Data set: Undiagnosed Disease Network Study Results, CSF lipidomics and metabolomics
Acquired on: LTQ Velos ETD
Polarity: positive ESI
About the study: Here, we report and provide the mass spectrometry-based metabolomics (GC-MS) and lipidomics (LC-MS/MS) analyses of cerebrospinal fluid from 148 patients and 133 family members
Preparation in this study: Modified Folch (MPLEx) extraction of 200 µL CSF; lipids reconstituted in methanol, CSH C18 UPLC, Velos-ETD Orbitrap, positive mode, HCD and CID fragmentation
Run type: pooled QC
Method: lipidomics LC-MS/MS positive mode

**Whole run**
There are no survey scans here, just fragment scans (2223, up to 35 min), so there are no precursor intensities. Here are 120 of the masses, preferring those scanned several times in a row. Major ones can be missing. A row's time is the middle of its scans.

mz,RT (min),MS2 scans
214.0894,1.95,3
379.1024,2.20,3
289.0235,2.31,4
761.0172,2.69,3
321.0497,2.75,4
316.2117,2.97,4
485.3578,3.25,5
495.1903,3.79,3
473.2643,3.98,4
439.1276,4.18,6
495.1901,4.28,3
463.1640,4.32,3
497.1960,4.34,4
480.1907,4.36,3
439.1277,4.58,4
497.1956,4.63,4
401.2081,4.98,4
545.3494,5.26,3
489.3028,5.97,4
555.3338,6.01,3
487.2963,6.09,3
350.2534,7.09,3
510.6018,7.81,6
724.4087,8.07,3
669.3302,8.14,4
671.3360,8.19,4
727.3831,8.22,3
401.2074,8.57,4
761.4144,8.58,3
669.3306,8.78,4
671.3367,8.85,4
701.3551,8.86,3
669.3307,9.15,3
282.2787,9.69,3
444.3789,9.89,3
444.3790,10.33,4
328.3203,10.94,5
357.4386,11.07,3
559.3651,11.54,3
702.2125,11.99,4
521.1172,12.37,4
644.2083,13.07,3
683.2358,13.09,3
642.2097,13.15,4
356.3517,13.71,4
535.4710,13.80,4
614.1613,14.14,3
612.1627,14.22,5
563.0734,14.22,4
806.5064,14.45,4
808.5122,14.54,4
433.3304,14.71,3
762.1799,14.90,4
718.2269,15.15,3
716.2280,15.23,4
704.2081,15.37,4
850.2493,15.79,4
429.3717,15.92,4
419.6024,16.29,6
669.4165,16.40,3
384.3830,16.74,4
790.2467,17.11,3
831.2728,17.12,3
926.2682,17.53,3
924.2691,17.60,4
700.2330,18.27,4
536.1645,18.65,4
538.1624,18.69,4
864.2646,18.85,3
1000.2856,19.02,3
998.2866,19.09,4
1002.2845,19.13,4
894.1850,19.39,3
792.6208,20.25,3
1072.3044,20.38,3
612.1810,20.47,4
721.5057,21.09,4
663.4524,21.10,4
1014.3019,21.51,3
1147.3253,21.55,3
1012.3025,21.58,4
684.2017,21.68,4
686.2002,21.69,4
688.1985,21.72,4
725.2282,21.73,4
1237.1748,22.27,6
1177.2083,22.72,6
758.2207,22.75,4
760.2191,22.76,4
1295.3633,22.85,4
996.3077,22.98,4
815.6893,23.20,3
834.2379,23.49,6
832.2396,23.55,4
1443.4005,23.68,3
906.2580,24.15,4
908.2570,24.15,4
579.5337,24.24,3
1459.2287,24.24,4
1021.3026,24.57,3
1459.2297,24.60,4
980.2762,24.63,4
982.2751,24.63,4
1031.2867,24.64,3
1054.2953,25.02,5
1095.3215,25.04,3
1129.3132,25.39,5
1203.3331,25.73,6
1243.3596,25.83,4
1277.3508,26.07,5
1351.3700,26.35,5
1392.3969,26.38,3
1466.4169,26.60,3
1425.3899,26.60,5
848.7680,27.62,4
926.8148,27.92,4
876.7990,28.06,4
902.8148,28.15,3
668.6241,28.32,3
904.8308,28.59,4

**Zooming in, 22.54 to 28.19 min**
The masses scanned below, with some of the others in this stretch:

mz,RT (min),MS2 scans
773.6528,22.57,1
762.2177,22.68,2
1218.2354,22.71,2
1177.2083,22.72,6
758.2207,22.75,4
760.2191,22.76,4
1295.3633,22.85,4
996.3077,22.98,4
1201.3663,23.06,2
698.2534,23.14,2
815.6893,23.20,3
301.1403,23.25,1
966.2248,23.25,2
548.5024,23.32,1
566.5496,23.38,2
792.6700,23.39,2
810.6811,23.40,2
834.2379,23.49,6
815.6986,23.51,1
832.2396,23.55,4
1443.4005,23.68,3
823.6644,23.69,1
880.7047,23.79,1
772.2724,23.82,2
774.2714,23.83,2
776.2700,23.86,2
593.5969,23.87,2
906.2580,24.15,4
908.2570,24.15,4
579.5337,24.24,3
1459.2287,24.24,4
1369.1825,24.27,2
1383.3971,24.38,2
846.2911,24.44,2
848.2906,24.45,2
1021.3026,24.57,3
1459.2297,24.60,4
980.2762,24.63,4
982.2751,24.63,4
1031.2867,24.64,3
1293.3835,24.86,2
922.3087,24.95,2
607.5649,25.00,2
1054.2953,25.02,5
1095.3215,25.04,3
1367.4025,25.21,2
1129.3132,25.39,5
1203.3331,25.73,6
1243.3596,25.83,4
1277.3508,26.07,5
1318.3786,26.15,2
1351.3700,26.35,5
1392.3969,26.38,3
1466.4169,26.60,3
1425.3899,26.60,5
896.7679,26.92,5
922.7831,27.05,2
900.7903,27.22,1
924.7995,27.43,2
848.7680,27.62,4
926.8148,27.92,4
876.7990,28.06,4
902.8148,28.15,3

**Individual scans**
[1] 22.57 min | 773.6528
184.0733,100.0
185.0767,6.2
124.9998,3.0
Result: [M+H]+ of SM 39:1;O2, C44H89N2O6P.
Fragment ions: m/z 184.0733 C5H15NO4P+

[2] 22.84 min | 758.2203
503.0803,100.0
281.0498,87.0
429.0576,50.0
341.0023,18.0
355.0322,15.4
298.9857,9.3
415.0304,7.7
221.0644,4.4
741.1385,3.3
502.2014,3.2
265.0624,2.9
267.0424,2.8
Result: Reads as siloxane background ion. A better scan would help confirm this.

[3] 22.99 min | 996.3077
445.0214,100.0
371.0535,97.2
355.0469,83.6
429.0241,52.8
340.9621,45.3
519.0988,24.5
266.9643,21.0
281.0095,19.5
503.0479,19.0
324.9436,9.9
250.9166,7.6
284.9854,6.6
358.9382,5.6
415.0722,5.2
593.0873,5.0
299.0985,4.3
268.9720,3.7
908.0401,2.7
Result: Reads as siloxane background ion. A better scan would help confirm this.

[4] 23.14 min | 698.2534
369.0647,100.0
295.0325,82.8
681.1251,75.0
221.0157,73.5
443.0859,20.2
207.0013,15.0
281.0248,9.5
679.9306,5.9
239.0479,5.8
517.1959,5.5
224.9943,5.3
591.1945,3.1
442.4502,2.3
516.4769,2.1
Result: Reads as siloxane background ion. A better scan would help confirm this.

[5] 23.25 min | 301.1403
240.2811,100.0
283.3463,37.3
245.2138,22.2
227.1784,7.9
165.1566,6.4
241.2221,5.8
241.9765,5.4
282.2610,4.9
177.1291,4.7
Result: Composition C16H22NaO4+; not identified further. Another ion of the same compound would help confirm this.

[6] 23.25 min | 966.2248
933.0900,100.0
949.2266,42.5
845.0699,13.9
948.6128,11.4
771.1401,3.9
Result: Reads as siloxane background ion. A better scan would help confirm this.

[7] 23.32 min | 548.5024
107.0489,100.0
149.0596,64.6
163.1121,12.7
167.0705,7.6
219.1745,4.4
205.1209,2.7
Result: [M+NH4]+ of C35H62O3; probably Irganox 1076, CCCCCCCCCCCCCCCCCCOC(=O)CCc1cc(C(C)(C)C)c(O)c(C(C)(C)C)c1 or a near isomer. Likely class: Fatty Acyls.
Fragment ions: m/z 107.0489 C7H7O+; m/z 149.0596 C9H9O2+; m/z 163.1121 C11H15O+; m/z 167.0705 C9H11O3+; m/z 219.1745 C15H23O+

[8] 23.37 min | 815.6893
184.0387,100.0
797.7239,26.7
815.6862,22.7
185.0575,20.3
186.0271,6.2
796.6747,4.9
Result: Tentatively the lipid SM 42:2;O2 (C47H93N2O6P, [M+H]+). The selected precursor is its M+2 isotope peak.

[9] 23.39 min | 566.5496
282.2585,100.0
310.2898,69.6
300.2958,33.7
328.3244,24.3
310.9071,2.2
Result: Ion formula probably C36H72NO3+. Much of the strong signal is not assigned to this ion.

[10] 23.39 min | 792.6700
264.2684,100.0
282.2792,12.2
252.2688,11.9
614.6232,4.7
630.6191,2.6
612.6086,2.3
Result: Probably HexCer 42:2;O2, C48H91NO8, as [M+H-H2O]+.
Fragment ions: m/z 252.2688 C17H34N+; m/z 264.2684 C18H34N+; m/z 282.2792 C18H36NO+; m/z 614.6232 C42H80NO+

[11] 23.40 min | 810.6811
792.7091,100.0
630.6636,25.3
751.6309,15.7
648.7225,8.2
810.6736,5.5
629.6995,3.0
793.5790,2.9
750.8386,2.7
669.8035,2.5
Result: Ion formula probably C48H92NO8+. A better scan would help confirm this. Much of the strong signal is not assigned to this ion.

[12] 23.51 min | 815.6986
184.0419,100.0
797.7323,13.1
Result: Ion formula probably C47H96N2O6P+.

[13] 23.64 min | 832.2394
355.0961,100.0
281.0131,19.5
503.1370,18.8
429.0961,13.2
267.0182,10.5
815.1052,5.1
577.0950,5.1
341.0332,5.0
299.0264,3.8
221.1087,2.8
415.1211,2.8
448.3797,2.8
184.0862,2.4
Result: Reads as siloxane background ion. A better scan would help confirm this.

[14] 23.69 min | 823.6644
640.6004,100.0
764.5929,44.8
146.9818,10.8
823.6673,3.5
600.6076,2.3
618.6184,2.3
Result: Likely formula C46H93N2O6P ([M+Na]+, ion C46H93N2NaO6P+).
Fragment ions: m/z 146.9818 C2H5NaO4P+; m/z 764.5929 C43H84NNaO6P+ (loss of C3H9N); m/z 823.6673 precursor

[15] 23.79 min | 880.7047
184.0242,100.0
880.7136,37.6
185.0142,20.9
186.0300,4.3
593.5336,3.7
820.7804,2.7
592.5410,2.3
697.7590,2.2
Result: Ion formula probably C52H97NO7P+. The selected precursor is its M+2 isotope peak.

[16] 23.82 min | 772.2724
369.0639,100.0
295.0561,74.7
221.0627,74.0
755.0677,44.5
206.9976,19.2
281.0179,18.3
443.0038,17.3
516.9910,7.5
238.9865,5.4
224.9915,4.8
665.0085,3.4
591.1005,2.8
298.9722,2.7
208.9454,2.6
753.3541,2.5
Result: Reads as siloxane background ion. A better scan would help confirm this.

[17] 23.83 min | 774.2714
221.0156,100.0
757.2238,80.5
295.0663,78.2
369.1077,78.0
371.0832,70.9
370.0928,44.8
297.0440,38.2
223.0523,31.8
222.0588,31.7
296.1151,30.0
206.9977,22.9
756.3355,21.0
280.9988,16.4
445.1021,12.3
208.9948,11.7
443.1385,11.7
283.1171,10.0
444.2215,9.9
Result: Reads as siloxane background ion. A better scan would help confirm this.

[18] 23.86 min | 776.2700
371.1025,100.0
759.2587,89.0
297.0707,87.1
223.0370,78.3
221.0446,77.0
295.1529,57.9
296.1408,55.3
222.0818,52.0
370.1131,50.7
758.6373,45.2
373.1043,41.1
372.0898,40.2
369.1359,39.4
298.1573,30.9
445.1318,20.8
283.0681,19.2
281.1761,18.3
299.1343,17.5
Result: Reads as siloxane background ion. A better scan would help confirm this.

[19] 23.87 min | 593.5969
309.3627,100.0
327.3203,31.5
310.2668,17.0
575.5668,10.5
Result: Ion formula probably C38H77N2O2+. A better scan would help confirm this. Much of the strong signal is not assigned to this ion.

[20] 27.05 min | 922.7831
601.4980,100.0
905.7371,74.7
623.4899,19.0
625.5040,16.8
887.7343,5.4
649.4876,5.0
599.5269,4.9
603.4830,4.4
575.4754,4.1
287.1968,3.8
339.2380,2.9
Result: Ion formula probably C59H104NO6+. Much of the strong signal is not assigned to this ion.

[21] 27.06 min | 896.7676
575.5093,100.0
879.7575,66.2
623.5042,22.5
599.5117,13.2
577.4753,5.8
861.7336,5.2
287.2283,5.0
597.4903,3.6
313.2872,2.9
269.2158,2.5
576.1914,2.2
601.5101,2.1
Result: Composition C57H102NO6+; not identified further.
Fragment ions: m/z 623.5042 C41H67O4+; m/z 861.7336 C57H97O5+ (loss of H2O + NH3)

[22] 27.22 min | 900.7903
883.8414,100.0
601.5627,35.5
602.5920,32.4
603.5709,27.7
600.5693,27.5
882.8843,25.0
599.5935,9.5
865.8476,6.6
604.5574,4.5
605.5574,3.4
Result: Ion formula probably C57H104NO6+. The selected precursor is its M+2 isotope peak.

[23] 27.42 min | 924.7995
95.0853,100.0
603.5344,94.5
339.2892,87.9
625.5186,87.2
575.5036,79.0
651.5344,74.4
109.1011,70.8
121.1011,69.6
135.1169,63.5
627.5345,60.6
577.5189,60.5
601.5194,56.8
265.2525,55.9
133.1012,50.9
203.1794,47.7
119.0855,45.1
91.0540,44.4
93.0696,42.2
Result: triacylglycerol; TG 56:6; C59H102O6; [M+NH4]+.
Fragment ions: m/z 91.0540 C7H7+; m/z 93.0696 C7H9+; m/z 95.0853 C7H11+; m/z 109.1011 C8H13+; m/z 119.0855 C9H11+; m/z 121.1011 C9H13+; m/z 133.1012 C10H13+; m/z 135.1169 C10H15+; m/z 203.1794 C15H23+; m/z 265.2525 C18H33O+; m/z 339.2892 C21H39O3+; m/z 575.5036 C37H67O4+; m/z 577.5189 C37H69O4+; m/z 601.5194 C39H69O4+; m/z 603.5344 C39H71O4+; m/z 625.5186 C41H69O4+; m/z 627.5345 C41H71O4+; m/z 651.5344 C43H71O4+

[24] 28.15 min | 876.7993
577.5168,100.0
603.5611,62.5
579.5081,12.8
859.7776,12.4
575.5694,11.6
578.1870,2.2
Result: Ion formula probably C55H106NO6+.
Fragment ions: m/z 577.5168 C37H69O4+; m/z 859.7776 C55H103O6+ (loss of NH3)

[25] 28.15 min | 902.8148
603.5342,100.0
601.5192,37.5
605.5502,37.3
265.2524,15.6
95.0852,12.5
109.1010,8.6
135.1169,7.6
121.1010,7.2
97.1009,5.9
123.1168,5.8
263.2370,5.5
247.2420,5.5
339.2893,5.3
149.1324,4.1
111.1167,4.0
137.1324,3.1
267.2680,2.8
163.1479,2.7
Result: Lipid: TG 54:3 (C57H104O6, [M+NH4]+).
Fragment ions: m/z 95.0852 C7H11+; m/z 97.1009 C7H13+; m/z 109.1010 C8H13+; m/z 111.1167 C8H15+; m/z 121.1010 C9H13+; m/z 123.1168 C9H15+; m/z 135.1169 C10H15+; m/z 149.1324 C11H17+; m/z 247.2420 C18H31+; m/z 263.2370 C18H31O+; m/z 265.2524 C18H33O+; m/z 339.2893 C21H39O3+; m/z 601.5192 C39H69O4+; m/z 603.5342 C39H71O4+; m/z 605.5502 C39H73O4+

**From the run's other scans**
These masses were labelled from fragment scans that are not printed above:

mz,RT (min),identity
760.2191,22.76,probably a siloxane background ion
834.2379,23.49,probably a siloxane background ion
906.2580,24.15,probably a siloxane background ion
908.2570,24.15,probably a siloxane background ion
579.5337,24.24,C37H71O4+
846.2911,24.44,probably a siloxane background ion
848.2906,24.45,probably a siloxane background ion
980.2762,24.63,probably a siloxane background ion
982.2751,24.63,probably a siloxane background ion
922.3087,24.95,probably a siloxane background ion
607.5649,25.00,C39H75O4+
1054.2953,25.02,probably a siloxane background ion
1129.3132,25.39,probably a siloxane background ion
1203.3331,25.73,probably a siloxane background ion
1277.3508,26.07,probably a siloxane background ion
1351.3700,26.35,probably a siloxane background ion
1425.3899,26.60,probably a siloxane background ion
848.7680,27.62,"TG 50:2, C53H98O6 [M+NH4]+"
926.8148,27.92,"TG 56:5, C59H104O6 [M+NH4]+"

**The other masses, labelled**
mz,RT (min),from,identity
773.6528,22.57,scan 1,"SM 39:1;O2, C44H89N2O6P [M+H]+"
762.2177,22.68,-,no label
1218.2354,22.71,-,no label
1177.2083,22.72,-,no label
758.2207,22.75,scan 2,probably a siloxane background ion
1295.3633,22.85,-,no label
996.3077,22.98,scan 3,probably a siloxane background ion
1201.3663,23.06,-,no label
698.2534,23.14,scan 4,probably a siloxane background ion
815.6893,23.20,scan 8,perhaps an isotope peak of C47H94N2O6P+
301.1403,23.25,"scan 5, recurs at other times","probably C16H22NaO4+ (perhaps background, or a peak's tail)"
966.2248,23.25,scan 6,probably a siloxane background ion
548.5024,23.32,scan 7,"likely Irganox 1076 or an isomer, C35H62O3 [M+NH4]+, usually a lab contaminant"
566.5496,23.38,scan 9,tentatively C36H72NO3+ (the spectrum may be mixed)
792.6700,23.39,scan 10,"likely HexCer 42:2;O2, C48H91NO8 [M+H-H2O]+"
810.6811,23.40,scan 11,tentatively C48H92NO8+ (the spectrum may be mixed)
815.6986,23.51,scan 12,tentatively C47H96N2O6P+
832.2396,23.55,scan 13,probably a siloxane background ion
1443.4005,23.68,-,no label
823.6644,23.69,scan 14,probably C46H93N2O6P [M+Na]+
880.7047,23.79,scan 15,perhaps an isotope peak of C52H97NO7P+
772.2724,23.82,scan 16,probably a siloxane background ion
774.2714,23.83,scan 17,probably a siloxane background ion
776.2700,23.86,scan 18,probably a siloxane background ion
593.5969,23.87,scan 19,tentatively C38H77N2O2+ (the spectrum may be mixed)
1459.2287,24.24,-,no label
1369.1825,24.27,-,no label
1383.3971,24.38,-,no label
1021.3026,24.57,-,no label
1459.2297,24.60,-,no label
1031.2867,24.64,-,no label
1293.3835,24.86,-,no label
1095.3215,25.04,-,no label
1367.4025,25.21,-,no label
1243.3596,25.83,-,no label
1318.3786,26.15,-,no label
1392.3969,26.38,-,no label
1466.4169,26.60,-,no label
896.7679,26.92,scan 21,C57H102NO6+
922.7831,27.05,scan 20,tentatively C59H104NO6+ (the spectrum may be mixed)
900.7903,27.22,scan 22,perhaps an isotope peak of C57H104NO6+
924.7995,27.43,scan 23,"TG 56:6, C59H102O6 [M+NH4]+"
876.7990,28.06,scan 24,tentatively C55H106NO6+
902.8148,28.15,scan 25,"TG 54:3, C57H104O6 [M+NH4]+"